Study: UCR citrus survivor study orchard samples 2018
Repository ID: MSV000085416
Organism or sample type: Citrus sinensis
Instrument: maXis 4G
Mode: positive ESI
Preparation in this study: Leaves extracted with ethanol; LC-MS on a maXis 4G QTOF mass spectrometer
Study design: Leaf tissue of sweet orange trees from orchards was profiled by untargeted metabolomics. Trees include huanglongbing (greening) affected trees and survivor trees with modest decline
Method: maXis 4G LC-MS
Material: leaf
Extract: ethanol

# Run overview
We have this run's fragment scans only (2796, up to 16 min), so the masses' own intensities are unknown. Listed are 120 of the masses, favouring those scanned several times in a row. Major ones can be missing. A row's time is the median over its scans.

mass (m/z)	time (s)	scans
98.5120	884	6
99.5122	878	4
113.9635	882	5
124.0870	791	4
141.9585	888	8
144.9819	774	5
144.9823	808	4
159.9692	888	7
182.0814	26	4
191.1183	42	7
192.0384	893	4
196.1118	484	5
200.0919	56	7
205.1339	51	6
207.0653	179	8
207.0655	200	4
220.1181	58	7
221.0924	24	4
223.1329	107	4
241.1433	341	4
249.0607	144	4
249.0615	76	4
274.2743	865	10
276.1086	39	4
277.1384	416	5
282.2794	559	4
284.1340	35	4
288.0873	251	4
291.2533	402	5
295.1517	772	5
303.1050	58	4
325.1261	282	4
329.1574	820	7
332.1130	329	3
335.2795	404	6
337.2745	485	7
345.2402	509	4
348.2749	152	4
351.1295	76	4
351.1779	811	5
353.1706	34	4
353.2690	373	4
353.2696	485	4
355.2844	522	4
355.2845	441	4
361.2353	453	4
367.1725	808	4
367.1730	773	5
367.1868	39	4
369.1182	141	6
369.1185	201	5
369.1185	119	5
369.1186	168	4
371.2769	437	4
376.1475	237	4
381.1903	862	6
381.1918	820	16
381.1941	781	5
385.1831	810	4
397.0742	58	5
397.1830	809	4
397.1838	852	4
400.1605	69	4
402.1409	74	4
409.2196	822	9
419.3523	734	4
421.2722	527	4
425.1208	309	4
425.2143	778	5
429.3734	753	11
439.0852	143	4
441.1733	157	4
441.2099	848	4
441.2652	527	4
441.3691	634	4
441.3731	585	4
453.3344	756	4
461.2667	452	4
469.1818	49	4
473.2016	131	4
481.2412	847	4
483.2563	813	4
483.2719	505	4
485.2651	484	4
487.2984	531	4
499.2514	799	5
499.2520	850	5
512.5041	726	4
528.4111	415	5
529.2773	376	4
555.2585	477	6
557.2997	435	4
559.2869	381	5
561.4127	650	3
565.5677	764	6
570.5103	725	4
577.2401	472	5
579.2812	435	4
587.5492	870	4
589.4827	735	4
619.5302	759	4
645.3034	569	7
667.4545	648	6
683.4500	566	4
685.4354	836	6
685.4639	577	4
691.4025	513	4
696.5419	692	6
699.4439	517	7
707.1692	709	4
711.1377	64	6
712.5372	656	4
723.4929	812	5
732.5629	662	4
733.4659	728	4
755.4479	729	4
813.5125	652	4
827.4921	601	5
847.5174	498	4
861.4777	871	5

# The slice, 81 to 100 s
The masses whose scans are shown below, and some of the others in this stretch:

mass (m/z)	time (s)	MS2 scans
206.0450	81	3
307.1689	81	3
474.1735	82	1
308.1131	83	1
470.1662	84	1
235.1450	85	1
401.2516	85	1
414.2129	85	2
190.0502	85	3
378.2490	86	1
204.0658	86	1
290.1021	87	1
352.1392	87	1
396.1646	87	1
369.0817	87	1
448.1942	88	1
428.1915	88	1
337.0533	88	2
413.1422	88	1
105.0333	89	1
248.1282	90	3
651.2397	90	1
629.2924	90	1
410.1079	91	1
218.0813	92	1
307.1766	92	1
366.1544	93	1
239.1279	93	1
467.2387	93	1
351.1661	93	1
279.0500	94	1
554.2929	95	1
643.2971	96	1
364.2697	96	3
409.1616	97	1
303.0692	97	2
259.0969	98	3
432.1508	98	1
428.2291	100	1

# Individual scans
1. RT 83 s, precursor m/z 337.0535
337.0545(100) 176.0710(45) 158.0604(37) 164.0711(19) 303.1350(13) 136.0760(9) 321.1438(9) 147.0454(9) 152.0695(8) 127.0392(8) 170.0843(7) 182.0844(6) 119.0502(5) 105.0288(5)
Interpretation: Ion formula C13H14NaO9+; adduct and structure open. Another ion of the same compound would help confirm this. Some main peaks are unassigned, so the spectrum may be mixed.

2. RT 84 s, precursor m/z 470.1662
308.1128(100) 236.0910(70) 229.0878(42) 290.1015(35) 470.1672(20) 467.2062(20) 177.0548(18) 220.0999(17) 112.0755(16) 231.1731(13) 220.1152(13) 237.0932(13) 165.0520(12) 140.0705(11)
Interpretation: Tentative composition C21H28NO11+. (p = 0.63).
Peaks: m/z 112.0755 C6H10NO+; m/z 140.0705 C7H10NO2+; m/z 177.0548 C10H9O3+; m/z 229.0878 C17H11N+•; m/z 231.1731 C16H23O+; m/z 236.0910 C12H14NO4+; m/z 290.1015 C15H16NO5+ (C6H12O6 lost); m/z 308.1128 C15H18NO6+ (C6H10O5 lost); m/z 470.1672 C21H28NO11+ precursor

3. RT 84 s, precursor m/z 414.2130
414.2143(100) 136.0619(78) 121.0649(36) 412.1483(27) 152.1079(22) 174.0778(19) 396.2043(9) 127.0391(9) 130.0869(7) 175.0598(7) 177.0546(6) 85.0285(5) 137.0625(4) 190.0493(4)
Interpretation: Low-mass fragments fit 130.0869 C6H12NO2+, 127.0391 C6H7O3+, 121.0649 C8H9O+, 85.0285 C4H5O2+. No confident formula. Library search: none.

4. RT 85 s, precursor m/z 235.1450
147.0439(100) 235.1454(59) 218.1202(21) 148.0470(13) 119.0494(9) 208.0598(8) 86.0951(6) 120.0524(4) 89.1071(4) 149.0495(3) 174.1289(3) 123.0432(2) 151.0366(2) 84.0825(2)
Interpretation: [M+H]+ of C13H18N2O2, probably Coumaroyl putrescin, NCCCCNC(=O)C=Cc1ccc(O)cc1. (p = 0.73).
Peaks: m/z 119.0494 C8H7O+ from *C=Cc1ccc(O)cc1; m/z 147.0439 C9H7O2+ coumaroyl acylium; m/z 235.1454 C13H19N2O2+ precursor
Candidates for C13H18N2O2 [M+H]+, with the chance of each: Coumaroyl putrescin, NCCCCNC(=O)C=Cc1ccc(O)cc1 (73%); something else (27%)

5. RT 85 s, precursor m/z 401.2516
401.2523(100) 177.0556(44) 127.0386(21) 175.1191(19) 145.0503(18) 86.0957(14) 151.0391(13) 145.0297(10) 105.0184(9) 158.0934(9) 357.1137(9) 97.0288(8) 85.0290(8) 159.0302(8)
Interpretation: Low-mass fragments fit 105.0184 C3H5O4+, 97.0288 C5H5O2+, 86.0957 C5H12N+, 85.0290 C4H5O2+. Possible markers: 86.0957 (leucine or isoleucine immonium). No confident formula. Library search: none.

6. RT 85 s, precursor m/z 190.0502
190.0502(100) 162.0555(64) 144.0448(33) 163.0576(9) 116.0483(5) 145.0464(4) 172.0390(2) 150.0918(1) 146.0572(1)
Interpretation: Ion formula C10H8NO3+; adduct and structure open. (p = 1.00). Class: Quinolines and derivatives.
Peaks: m/z 144.0448 C9H6NO+ (CH2O2 lost); m/z 162.0555 C9H8NO2+ (CO lost); m/z 190.0502 C10H8NO3+ precursor

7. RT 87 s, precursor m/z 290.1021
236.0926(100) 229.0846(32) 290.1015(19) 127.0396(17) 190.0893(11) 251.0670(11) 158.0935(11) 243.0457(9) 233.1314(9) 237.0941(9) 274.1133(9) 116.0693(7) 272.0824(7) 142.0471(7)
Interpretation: Tentative composition C15H16NO5+. Another ion of the same compound would help confirm this. (p = 0.80).
Peaks: m/z 127.0396 C6H7O3+ (C9H9NO2 lost); m/z 236.0926 C12H14NO4+ (C3H2O lost); m/z 290.1015 C15H16NO5+ precursor

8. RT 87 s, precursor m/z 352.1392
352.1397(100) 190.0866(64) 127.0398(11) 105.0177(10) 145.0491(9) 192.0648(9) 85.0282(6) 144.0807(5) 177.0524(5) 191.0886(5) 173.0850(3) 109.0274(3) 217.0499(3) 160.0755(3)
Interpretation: C17H22NO7+; most likely C17H21NO7 as [M+H]+. No structure assigned. (p = 0.90).
Peaks: m/z 85.0282 C4H5O2+; m/z 105.0177 C3H5O4+; m/z 127.0398 C6H7O3+; m/z 144.0807 C10H10N+; m/z 145.0491 C6H9O4+; m/z 160.0755 C10H10NO+ (C7H12O6 lost); m/z 190.0866 C11H12NO2+ (C6H10O5 lost); m/z 192.0648 C10H10NO3+ (C7H12O4 lost); m/z 217.0499 C12H9O4+ (C5H13NO3 lost); m/z 352.1397 C17H22NO7+ precursor
Candidates for C17H21NO7 [M+H]+, with the chance of each: Cn1c(=O)cc(COC2OC(CO)C(O)C(O)C2O)c2ccccc21 (in silico) (15%); Cn1c(COC2OC(CO)C(O)C(O)C2O)cc(=O)c2ccccc21 (in silico) (5%); something else (80%)

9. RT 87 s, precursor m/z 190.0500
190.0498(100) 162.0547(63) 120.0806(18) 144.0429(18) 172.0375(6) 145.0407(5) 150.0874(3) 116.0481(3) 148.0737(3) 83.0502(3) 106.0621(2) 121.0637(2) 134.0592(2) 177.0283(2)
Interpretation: [M+H]+ of C10H7NO3, probably Kynurenic acid, O=C(O)c1cc(=O)c2ccccc2[nH]1. This scan alone may not settle the call. (p = 0.74).
Peaks: m/z 162.0547 C9H8NO2+ (CO lost); m/z 190.0498 C10H8NO3+ precursor
Candidates for C10H7NO3 [M+H]+, with the chance of each: Kynurenic acid, O=C(O)c1cc(=O)c2ccccc2[nH]1 (74%); 8-hydroxy-2-quinolinecarboxylic acid, O=C(O)c1ccc2cccc(O)c2n1 (5%); something else (21%)

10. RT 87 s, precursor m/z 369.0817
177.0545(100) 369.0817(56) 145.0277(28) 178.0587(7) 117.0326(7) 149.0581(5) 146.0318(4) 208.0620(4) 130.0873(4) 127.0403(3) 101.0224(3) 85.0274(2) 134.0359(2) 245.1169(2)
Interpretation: C16H17O10+; most likely C16H16O10 as [M+H]+. No structure assigned. (p = 0.94).
Peaks: m/z 117.0326 C8H5O+; m/z 145.0277 C9H5O2+; m/z 177.0545 C10H9O3+ (C6H8O7 lost); m/z 369.0817 C16H17O10+ precursor

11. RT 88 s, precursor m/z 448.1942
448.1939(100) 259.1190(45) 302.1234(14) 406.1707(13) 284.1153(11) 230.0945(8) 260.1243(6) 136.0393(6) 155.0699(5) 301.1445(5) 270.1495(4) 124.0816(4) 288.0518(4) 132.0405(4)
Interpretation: No confident formula. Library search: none.

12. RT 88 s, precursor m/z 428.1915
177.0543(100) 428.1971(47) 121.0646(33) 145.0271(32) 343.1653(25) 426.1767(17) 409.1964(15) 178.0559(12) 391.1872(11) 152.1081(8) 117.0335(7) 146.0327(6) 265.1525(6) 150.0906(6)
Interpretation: Tentative composition C20H30NO9+. (p = 0.54).
Peaks: m/z 117.0335 C8H5O+; m/z 121.0646 C8H9O+; m/z 150.0906 C9H12NO+; m/z 177.0543 C10H9O3+

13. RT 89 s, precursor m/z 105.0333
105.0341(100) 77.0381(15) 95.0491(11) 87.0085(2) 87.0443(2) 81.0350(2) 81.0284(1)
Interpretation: Ion formula C7H5O+; adduct and structure open. This scan alone may not settle the call.

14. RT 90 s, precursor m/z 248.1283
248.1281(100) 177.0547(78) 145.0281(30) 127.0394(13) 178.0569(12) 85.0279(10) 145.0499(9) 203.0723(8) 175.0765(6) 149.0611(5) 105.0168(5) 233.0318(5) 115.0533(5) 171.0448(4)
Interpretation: Ranked ion formulas (unconfirmed): C14H18NO3+ 0.73. The first would be C14H17NO3 as [M+H]+. If C14H18NO3+: fragments: 177.0547 C10H9O3+, 171.0448 C11H7O2+, 145.0281 C9H5O2+, 127.0394 C6H7O3+, 115.0533 C9H7+, 85.0279 C4H5O2+. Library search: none.

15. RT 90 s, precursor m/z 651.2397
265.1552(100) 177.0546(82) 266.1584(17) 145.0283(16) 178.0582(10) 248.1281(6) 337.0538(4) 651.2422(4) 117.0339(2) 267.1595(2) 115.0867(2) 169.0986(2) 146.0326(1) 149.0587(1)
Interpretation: Ranked ion formulas (unconfirmed): C30H39N2O14+ 0.26. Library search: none.

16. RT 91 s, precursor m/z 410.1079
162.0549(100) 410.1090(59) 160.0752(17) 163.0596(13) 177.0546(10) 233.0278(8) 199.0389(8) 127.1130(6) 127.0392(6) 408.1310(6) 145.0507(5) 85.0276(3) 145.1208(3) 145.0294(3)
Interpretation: C18H20NO10+; most likely C18H19NO10 as [M+H]+. No structure assigned. (p = 0.87).
Peaks: m/z 127.0392 C6H7O3+; m/z 160.0752 C10H10NO+; m/z 162.0549 C9H8NO2+; m/z 177.0546 C10H9O3+; m/z 199.0389 C12H7O3+; m/z 410.1090 C18H20NO10+ precursor

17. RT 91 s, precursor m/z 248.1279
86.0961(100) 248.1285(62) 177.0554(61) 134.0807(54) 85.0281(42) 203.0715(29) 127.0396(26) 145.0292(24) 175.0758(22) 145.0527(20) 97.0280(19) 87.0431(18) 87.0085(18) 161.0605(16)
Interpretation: Tentative composition C14H18NO3+. (p = 0.65).
Peaks: m/z 85.0281 C4H5O2+ (C10H13NO lost); m/z 86.0961 C5H12N+ (C9H6O3 lost); m/z 87.0085 C3H3O3+ (C11H15N lost); m/z 87.0431 C4H7O2+ (C10H11NO lost); m/z 97.0280 C5H5O2+ (C9H13NO lost); m/z 127.0396 C6H7O3+ (C8H11N lost); m/z 134.0807 C5H12NO3+ (C9H6 lost); m/z 145.0292 C9H5O2+ (C5H13NO lost); m/z 145.0527 C9H7NO+•; m/z 161.0605 C10H9O2+ (C4H9NO lost); m/z 175.0758 C11H11O2+ (C3H7NO lost); m/z 177.0554 C10H9O3+ (C4H9N lost); m/z 248.1285 C14H18NO3+ precursor
Candidates for C14H17NO3 [M+H]+, with the chance of each: 3-(dimethylamino)propyl 1-benzofuran-2-carboxylate, CN(C)CCCOC(=O)c1cc2ccccc2o1 (12%); 4-[3-(dimethylamino)propoxy]chromen-2-one, CN(C)CCCOc1cc(=O)oc2ccccc12 (4%); something else (84%)

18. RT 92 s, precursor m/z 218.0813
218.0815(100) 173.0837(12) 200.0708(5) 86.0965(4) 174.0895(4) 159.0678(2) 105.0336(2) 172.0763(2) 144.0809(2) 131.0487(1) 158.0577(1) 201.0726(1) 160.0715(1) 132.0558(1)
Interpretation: Tentatively 2-(1-methyl-4-oxoquinolin-2-yl)acetic acid, Cn1c(CC(=O)O)cc(=O)c2ccccc21 (C12H11NO3, [M+H]+). (p = 0.55). Class: Quinolines and derivatives.
Peaks: m/z 105.0336 C7H5O+ (C5H7NO2 lost); m/z 131.0487 C9H7O+ (C3H5NO2 lost); m/z 144.0809 C10H10N+ (C2H2O3 lost); m/z 159.0678 C10H9NO+•; m/z 172.0763 C11H10NO+ (CH2O2 lost); m/z 173.0837 C11H11NO+•; m/z 200.0708 C12H10NO2+ (H2O lost); m/z 218.0815 C12H12NO3+ precursor
Candidates for C12H11NO3 [M+H]+, with the chance of each: 2-(1-methyl-4-oxoquinolin-2-yl)acetic acid, Cn1c(CC(=O)O)cc(=O)c2ccccc21 (55%); 2-(1-methyl-2-oxoquinolin-4-yl)acetic acid, Cn1c(=O)cc(CC(=O)O)c2ccccc21 (6%); something else (39%)

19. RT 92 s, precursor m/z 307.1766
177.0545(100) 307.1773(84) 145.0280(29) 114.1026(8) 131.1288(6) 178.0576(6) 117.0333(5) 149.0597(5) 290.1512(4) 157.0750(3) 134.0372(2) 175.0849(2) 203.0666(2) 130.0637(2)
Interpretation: [M+H]+ of C15H22N4O3, probably Feruloyl agmatine, COc1cc(C=CC(=O)NCCCCNC(=N)N)ccc1O. (p = 0.76). Class: Cinnamic acids and derivatives.
Peaks: m/z 114.1026 C5H12N3+ from *CCCCNC(=N)N; m/z 117.0333 C8H5O+ (C7H18N4O2 lost); m/z 131.1288 C5H15N4+ from *NCCCCNC(=N)N; m/z 145.0280 C9H5O2+ (C6H18N4O lost); m/z 149.0597 C9H9O2+ from *C=Cc1ccc(O)c(OC)c1; m/z 177.0545 C10H9O3+ feruloyl acylium; m/z 290.1512 C15H20N3O3+ (NH3 lost); m/z 307.1773 C15H23N4O3+ precursor
Candidates for C15H22N4O3 [M+H]+, with the chance of each: Feruloyl agmatine, COc1cc(C=CC(=O)NCCCCNC(=N)N)ccc1O (76%); something else (24%)

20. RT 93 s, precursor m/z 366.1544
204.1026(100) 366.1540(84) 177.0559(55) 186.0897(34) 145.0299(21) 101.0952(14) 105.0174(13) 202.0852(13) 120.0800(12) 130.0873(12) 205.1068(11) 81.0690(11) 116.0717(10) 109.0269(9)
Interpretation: C18H24NO7+; most likely C18H23NO7 as [M+H]+. No structure assigned. This scan alone may not settle the call. (p = 0.79).
Peaks: m/z 81.0690 C6H9+; m/z 101.0952 C6H13O+; m/z 105.0174 C3H5O4+; m/z 120.0800 C8H10N+; m/z 202.0852 C12H12NO2+ (C6H12O5 lost); m/z 204.1026 C12H14NO2+ (C6H10O5 lost); m/z 366.1540 C18H24NO7+ precursor
Candidates for C18H23NO7 [M+H]+, with the chance of each: O=C(CCCc1c[nH]c2ccccc12)OC1OC(CO)C(O)C(O)C1O (13%); OCC1OC(OCCNc2cc(O)cc3ccccc23)C(O)C(O)C1O (in silico) (3%); something else (84%)

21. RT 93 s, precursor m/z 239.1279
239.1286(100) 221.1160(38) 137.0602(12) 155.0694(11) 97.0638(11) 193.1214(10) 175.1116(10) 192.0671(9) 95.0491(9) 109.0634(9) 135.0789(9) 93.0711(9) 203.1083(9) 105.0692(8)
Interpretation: Ion formula C13H19O4+; adduct and structure open.

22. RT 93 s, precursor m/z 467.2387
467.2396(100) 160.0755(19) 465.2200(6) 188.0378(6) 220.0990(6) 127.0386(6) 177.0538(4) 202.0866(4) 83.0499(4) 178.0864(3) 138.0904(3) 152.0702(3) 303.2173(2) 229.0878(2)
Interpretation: Low-mass fragments fit 83.0499 C5H7O+. No confident formula. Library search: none.

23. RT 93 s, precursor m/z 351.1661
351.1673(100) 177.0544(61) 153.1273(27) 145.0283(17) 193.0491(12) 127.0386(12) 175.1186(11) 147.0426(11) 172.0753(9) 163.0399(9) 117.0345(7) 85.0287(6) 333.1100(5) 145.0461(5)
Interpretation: C16H23N4O5+; most likely C16H22N4O5 as [M+H]+. No structure assigned. (p = 0.89).
Peaks: m/z 85.0287 C4H5O2+; m/z 127.0386 C6H7O3+; m/z 145.0283 C9H5O2+; m/z 147.0426 C7H5N3O+•; m/z 153.1273 C10H17O+ (C6H6N4O4 lost); m/z 163.0399 C9H7O3+ (C7H16N4O2 lost); m/z 172.0753 C11H10NO+ (C5H13N3O4 lost); m/z 175.1186 C6H15N4O2+ (C10H8O3 lost); m/z 177.0544 C10H9O3+ (C6H14N4O2 lost); m/z 193.0491 C10H9O4+ (C6H14N4O lost); m/z 351.1673 C16H23N4O5+ precursor
Candidates for C16H22N4O5 [M+H]+, with the chance of each: COc1cc(C=CC(=O)NC(CCCNC(=N)N)C(=O)O)ccc1O (in silico) (13%); something else (87%)

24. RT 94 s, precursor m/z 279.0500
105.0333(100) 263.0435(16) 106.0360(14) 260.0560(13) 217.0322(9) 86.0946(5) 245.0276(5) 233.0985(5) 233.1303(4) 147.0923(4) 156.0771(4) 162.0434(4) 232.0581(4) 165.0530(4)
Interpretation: Tentative composition C13H11O7+. This scan alone may not settle the call. (p = 0.81).
Peaks: m/z 105.0333 C7H5O+ (C6H6O6 lost)

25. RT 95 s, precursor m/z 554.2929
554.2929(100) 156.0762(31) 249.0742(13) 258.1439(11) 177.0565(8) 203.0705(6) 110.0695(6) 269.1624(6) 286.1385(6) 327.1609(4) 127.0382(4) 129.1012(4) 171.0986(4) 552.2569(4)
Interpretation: Low-mass fragments fit 156.0762 C6H10N3O2+. No confident formula. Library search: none.

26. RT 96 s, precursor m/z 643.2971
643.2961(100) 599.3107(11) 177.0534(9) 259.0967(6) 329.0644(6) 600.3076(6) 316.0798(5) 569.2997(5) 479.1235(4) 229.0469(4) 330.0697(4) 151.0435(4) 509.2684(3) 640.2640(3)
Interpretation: No confident formula. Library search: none.

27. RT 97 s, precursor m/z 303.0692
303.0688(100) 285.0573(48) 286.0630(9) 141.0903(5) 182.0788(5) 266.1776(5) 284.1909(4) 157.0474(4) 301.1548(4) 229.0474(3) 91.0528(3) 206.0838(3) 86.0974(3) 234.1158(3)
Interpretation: Neutral losses: H2O to 285.0573. Ranked ion formulas (unconfirmed): C10H16NaO9+ 0.31. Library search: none.

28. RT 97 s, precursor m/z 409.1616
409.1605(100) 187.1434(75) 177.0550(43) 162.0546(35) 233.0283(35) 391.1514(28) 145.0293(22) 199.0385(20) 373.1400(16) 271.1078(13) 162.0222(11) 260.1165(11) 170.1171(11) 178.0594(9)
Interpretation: Neutral losses: H2O to 391.1514, 2 H2O to 373.1400. No confident formula. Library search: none.

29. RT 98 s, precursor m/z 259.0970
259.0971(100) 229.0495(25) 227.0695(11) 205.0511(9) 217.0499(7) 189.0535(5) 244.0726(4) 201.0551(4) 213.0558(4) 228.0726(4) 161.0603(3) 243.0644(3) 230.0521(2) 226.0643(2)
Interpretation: C15H15O4+; most likely C15H14O4 as [M+H]+. No structure assigned. (p = 0.90). Class: Coumarins and derivatives.
Peaks: m/z 161.0603 C10H9O2+ (C5H6O2 lost); m/z 201.0551 C12H9O3+ (C3H6O lost); m/z 217.0499 C12H9O4+ (C3H6 lost); m/z 227.0695 C14H11O3+ (CH4O lost); m/z 229.0495 C13H9O4+ (C2H6 lost); m/z 243.0644 C14H11O4+ (CH4 lost); m/z 244.0726 C14H12O4+•; m/z 259.0971 C15H15O4+ precursor
Candidates for C15H14O4 [M+H]+, with the chance of each: Xanthoxyletin, COc1c2c(cc3oc(=O)ccc13)OC(C)(C)C=C2 (24%); 5-Methoxyseselin, COc1cc2c(c3oc(=O)ccc13)C=CC(C)(C)O2 (7%); something else (69%)

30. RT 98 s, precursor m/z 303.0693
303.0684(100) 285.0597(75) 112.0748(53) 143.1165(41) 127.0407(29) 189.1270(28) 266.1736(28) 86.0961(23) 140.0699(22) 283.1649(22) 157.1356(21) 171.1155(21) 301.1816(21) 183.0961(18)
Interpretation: Tentative composition C16H13ClFN2O+.

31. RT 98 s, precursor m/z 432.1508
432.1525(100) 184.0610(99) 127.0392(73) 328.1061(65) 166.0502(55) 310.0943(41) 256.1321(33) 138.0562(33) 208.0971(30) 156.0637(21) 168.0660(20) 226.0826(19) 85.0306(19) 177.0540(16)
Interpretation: Low-mass fragments fit 168.0660 C8H10NO3+, 127.0392 C6H7O3+. No confident formula. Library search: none.

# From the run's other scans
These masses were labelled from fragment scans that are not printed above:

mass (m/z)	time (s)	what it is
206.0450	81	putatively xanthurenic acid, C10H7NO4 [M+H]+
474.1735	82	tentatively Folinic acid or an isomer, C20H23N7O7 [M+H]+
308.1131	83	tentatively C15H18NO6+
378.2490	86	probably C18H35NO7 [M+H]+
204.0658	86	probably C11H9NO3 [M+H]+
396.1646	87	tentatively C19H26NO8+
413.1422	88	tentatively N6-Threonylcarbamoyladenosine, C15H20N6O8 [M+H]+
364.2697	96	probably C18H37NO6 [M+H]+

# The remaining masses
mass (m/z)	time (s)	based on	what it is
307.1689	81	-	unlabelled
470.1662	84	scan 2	tentatively C21H28NO11+
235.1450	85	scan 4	likely Coumaroyl putrescin, C13H18N2O2 [M+H]+
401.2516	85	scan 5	unlabelled
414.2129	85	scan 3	unlabelled
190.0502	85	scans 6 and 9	likely Kynurenic acid, C10H7NO3 [M+H]+
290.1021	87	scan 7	tentatively C15H16NO5+
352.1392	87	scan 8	probably C17H21NO7 [M+H]+
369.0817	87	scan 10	probably C16H16O10 [M+H]+
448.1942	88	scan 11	unlabelled
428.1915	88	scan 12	tentatively C20H30NO9+
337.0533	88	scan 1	probably C13H14NaO9+ (the spectrum may be mixed)
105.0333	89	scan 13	probably C7H5O+
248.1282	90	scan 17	tentatively C14H18NO3+
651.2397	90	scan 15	unlabelled
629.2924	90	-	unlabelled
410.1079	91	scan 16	probably C18H19NO10 [M+H]+
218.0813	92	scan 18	tentatively 2-(1-methyl-4-oxoquinolin-2-yl)acetic acid, C12H11NO3 [M+H]+
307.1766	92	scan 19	likely Feruloyl agmatine, C15H22N4O3 [M+H]+
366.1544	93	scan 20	probably C18H23NO7 [M+H]+
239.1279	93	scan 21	probably C13H19O4+
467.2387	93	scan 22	unlabelled
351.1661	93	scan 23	probably C16H22N4O5 [M+H]+
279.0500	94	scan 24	tentatively C13H11O7+
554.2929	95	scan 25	unlabelled
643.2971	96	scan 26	unlabelled
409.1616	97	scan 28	unlabelled
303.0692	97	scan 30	tentatively C16H13ClFN2O+
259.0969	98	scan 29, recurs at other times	probably C15H14O4 [M+H]+ (perhaps background, or a peak's tail)
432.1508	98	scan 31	unlabelled
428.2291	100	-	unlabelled